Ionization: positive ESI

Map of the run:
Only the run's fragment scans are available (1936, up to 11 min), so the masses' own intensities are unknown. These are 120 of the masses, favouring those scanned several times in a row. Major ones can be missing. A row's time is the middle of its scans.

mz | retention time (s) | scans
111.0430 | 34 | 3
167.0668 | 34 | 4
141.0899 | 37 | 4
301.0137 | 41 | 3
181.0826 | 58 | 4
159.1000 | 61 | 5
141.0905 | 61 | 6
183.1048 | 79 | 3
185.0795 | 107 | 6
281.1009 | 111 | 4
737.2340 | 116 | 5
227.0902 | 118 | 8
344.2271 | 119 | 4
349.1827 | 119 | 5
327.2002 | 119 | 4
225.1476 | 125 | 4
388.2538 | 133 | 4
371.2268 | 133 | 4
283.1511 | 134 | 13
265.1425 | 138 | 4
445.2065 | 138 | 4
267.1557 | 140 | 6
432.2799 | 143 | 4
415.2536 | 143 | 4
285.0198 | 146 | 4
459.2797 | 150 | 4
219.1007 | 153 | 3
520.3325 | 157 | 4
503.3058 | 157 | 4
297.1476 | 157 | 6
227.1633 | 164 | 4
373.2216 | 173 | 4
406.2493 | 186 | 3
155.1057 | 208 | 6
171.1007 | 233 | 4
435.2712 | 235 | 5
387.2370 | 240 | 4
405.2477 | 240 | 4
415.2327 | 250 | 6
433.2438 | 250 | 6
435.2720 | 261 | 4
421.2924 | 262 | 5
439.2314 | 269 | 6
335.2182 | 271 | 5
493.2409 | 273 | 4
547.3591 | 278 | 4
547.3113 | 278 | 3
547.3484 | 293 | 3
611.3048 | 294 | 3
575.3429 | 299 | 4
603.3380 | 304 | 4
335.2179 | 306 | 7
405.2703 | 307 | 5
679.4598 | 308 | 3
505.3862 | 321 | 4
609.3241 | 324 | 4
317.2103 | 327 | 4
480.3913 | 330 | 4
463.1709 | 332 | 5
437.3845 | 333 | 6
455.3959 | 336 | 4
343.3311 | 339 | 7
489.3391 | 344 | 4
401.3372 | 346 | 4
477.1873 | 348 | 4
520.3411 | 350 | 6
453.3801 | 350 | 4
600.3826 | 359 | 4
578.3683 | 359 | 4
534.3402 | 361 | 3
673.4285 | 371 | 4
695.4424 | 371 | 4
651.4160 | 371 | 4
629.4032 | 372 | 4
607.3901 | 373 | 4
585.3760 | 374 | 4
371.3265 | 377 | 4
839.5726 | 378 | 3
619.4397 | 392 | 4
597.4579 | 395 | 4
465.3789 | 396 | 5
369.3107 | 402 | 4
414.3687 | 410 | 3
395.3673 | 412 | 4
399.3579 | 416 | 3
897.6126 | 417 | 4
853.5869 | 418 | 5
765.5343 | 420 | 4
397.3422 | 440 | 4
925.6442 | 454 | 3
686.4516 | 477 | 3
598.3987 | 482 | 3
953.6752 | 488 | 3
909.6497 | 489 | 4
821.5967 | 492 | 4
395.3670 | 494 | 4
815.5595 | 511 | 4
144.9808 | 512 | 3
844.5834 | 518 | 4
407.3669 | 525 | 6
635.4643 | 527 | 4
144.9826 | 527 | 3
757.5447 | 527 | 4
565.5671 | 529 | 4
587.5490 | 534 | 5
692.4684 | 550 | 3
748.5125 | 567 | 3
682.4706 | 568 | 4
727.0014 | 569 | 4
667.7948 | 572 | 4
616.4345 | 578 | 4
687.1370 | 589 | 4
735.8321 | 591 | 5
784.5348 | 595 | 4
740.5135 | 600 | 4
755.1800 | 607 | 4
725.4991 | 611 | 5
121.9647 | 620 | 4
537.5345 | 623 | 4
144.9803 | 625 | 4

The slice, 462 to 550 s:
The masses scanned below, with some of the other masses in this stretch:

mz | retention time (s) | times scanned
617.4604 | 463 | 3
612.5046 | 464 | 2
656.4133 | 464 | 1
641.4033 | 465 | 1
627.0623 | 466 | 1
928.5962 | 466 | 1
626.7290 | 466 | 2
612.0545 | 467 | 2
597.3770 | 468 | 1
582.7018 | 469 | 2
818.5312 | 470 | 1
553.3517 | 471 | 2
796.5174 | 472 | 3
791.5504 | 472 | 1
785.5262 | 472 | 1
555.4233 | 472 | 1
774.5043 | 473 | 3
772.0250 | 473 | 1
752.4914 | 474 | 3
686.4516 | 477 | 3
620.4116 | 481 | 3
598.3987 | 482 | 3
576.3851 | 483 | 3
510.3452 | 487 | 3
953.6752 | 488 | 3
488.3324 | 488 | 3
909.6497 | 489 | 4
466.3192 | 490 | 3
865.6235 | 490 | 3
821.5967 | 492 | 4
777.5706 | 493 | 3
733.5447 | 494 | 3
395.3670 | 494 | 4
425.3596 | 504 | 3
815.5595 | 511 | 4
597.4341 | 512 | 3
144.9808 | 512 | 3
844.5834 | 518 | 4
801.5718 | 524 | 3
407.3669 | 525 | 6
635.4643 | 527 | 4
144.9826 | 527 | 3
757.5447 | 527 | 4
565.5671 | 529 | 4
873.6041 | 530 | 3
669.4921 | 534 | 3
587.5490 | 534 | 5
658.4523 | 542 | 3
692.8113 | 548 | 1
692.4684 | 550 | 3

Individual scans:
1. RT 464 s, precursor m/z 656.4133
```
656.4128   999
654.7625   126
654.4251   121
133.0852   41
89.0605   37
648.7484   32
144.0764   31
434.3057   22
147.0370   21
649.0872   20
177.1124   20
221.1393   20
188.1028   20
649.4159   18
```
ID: Small ions: 133.0852 C6H13O3+. Often a marker: 133.0852 (polyethylene glycol unit); isomers are possible. No confident formula. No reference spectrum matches.

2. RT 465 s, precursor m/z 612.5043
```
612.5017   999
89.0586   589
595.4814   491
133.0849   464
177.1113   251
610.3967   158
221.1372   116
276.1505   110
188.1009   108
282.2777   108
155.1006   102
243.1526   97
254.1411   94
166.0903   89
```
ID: [M+NH4]+ of C32H66O9; a weak lead is CCCCCCCCCCCCCCCCOCCOCCOCCOCCOCCOCCOCCOCCO or something close to it.

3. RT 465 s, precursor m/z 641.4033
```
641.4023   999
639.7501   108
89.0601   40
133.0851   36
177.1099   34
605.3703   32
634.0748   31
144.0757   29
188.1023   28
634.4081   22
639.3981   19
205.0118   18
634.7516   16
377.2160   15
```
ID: Tentative composition C36H58NaO8+. This scan alone may not settle the call.

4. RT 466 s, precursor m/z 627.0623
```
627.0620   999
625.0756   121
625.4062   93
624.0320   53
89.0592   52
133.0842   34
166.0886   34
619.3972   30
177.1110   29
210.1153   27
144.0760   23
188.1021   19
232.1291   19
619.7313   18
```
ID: Small ions: 144.0760 C5H10N3O2+, 89.0592 C4H9O2+. Often a marker: 89.0592 (polyethylene glycol unit); isomers are possible. No confident formula. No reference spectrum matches.

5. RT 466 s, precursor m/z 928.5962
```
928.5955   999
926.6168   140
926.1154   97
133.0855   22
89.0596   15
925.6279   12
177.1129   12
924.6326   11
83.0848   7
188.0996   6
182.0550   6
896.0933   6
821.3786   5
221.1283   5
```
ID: Small ions: 133.0855 C6H13O3+, 89.0596 C4H9O2+. Often a marker: 133.0855 (polyethylene glycol unit); isomers are possible. No confident formula. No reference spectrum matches.

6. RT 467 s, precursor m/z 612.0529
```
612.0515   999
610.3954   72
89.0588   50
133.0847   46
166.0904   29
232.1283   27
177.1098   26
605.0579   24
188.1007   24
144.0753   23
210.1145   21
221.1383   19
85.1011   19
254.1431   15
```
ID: Small ions: 144.0753 C5H10N3O2+, 89.0588 C4H9O2+, 85.1011 C6H13+. Often a marker: 89.0588 (polyethylene glycol unit); isomers are possible. No confident formula. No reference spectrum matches.

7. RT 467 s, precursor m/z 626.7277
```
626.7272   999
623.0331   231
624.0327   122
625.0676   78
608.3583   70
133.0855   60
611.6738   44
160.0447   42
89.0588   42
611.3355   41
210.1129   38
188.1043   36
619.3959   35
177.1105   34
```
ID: Small ions: 133.0855 C6H13O3+, 89.0588 C4H9O2+. Often a marker: 133.0855 (polyethylene glycol unit), 89.0588 (polyethylene glycol unit); isomers are possible. No confident formula. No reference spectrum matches.

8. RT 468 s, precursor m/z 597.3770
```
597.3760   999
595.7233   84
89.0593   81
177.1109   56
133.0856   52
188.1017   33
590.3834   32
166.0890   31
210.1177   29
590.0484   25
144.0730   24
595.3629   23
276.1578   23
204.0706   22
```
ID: Small ions: 133.0856 C6H13O3+, 89.0593 C4H9O2+. Often a marker: 133.0856 (polyethylene glycol unit), 89.0593 (polyethylene glycol unit); isomers are possible. No confident formula. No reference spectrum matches.

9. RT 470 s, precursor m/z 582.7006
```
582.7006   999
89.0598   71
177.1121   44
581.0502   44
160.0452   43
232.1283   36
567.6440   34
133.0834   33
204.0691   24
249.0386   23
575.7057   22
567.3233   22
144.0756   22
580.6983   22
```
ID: Small ions: 144.0756 C5H10N3O2+, 89.0598 C4H9O2+. Often a marker: 89.0598 (polyethylene glycol unit); isomers are possible. No confident formula. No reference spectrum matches.

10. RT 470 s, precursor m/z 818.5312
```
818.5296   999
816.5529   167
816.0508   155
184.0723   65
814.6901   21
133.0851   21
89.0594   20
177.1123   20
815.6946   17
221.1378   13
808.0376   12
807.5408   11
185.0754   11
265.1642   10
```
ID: Tentative composition C46H77NO9P+. This scan alone may not settle the call.

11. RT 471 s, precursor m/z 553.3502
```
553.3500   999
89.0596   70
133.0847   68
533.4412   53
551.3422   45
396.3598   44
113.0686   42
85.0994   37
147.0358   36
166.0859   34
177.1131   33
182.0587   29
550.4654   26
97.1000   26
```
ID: Tentative composition C32H50NaO6+. This scan alone may not settle the call.

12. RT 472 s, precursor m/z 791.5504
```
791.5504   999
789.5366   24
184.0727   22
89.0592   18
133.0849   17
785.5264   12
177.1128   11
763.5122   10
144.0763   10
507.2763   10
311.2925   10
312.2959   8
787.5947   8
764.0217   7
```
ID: Tentative composition C41H80N2O10P+. This scan alone may not settle the call.

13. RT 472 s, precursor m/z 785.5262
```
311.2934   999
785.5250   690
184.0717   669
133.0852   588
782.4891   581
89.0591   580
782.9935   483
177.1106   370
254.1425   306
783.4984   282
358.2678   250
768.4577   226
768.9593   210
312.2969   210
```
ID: Small ions: 133.0852 C6H13O3+, 89.0591 C4H9O2+. Often a marker: 133.0852 (polyethylene glycol unit), 89.0591 (polyethylene glycol unit); isomers are possible. No confident formula. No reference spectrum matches.

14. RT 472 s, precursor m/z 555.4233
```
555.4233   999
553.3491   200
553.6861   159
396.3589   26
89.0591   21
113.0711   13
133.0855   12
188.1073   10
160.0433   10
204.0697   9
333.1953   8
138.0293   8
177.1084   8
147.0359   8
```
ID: Small ions: 133.0855 C6H13O3+, 89.0591 C4H9O2+. No confident formula. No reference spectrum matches.

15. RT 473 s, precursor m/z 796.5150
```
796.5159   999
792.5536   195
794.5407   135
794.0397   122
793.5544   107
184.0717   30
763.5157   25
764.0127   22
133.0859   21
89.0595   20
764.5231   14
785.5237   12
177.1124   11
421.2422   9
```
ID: Small ions: 133.0859 C6H13O3+, 89.0595 C4H9O2+. No confident formula. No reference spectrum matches.

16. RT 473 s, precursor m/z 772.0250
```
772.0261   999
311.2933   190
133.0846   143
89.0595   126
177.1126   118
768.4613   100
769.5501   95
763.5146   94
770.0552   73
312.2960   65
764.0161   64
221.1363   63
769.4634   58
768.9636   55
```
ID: Small ions: 89.0595 C4H9O2+. Often a marker: 89.0595 (polyethylene glycol unit); isomers are possible. No confident formula. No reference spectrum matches.

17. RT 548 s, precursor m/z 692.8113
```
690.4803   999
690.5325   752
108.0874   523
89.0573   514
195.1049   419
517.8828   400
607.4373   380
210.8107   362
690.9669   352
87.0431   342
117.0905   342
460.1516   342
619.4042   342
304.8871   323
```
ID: Small ions: 117.0905 C6H13O2+, 87.0431 C4H7O2+. No confident formula. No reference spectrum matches.

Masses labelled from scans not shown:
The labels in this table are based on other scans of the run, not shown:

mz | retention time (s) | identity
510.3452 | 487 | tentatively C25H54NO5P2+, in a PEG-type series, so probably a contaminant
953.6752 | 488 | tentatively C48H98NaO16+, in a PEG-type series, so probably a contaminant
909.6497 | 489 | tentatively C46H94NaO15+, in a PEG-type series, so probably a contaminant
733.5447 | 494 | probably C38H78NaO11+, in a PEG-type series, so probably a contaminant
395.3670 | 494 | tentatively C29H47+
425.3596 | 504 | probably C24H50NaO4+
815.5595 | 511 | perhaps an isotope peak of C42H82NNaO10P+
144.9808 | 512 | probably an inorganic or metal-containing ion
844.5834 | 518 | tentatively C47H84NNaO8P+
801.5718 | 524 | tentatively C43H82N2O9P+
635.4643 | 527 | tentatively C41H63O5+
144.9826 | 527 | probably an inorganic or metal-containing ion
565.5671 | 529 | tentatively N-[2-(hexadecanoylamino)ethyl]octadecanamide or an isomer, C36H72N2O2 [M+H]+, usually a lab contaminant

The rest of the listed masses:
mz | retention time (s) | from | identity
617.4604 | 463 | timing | probably [M+Na]+ of the molecule that gives 612.5046 (tentatively CCCCCCCCCCCCCCCCOCCOCCOCCOCCOCCOCCOCCOCCO or an isomer), usually a lab contaminant
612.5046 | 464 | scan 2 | tentatively CCCCCCCCCCCCCCCCOCCOCCOCCOCCOCCOCCOCCOCCO or an isomer, C32H66O9 [M+NH4]+, usually a lab contaminant
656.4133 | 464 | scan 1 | unknown
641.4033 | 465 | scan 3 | tentatively C36H58NaO8+, in a PEG-type series, so probably a contaminant
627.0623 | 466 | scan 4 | unknown
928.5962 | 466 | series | probably a PEG-type polymer or detergent, one of a series with steps of C2H4O
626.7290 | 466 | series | probably a PEG-type polymer or detergent, one of a series with steps of C2H4O
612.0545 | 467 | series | probably a PEG-type polymer or detergent, one of a series with steps of C2H4O
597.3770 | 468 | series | probably a PEG-type polymer or detergent, one of a series with steps of C2H4O
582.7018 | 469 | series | probably a PEG-type polymer or detergent, one of a series with steps of C2H4O
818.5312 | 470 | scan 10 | tentatively C46H77NO9P+, in a PEG-type series, so probably a contaminant
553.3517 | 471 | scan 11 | tentatively C32H50NaO6+, in a PEG-type series, so probably a contaminant
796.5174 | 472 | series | probably a PEG-type polymer or detergent, one of a series with steps of C2H4O
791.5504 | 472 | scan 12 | tentatively C41H80N2O10P+
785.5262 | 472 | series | probably a PEG-type polymer or detergent, one of a series with steps of C2H4O
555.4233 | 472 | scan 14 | unknown
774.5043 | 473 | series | probably a PEG-type polymer or detergent, one of a series with steps of C2H4O
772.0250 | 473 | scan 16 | unknown
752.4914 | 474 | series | probably a PEG-type polymer or detergent, one of a series with steps of C2H4O
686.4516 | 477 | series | probably a PEG-type polymer or detergent, one of a series with steps of C2H4O
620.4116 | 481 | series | probably a PEG-type polymer or detergent, one of a series with steps of C2H4O
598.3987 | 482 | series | probably a PEG-type polymer or detergent, one of a series with steps of C2H4O
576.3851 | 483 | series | probably a PEG-type polymer or detergent, one of a series with steps of C2H4O
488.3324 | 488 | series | probably a PEG-type polymer or detergent, one of a series with steps of C2H4O
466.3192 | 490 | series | probably a PEG-type polymer or detergent, one of a series with steps of C2H4O
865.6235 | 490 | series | probably a PEG-type polymer or detergent, one of a series with steps of C2H4O
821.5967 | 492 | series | probably a PEG-type polymer or detergent, one of a series with steps of C2H4O
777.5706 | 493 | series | probably a PEG-type polymer or detergent, one of a series with steps of C2H4O
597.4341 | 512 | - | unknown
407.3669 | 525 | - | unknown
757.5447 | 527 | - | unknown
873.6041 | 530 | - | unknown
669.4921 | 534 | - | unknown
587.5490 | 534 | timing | probably [M+Na]+ of the molecule that gives 565.5671 (tentatively N-[2-(hexadecanoylamino)ethyl]octadecanamide or an isomer), usually a lab contaminant
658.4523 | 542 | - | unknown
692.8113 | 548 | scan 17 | unknown
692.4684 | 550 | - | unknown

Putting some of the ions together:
- At 464 s, 2 masses probably come from one molecule, tentatively CCCCCCCCCCCCCCCCOCCOCCOCCOCCOCCOCCOCCOCCO or an isomer (C32H66O9), usually a lab contaminant: 612.5046 [M+NH4]+ and 617.4604 [M+Na]+.
- At 529 s, 2 masses probably come from one molecule, tentatively N-[2-(hexadecanoylamino)ethyl]octadecanamide or an isomer (C36H72N2O2), usually a lab contaminant: 565.5671 [M+H]+ and 587.5490 [M+Na]+.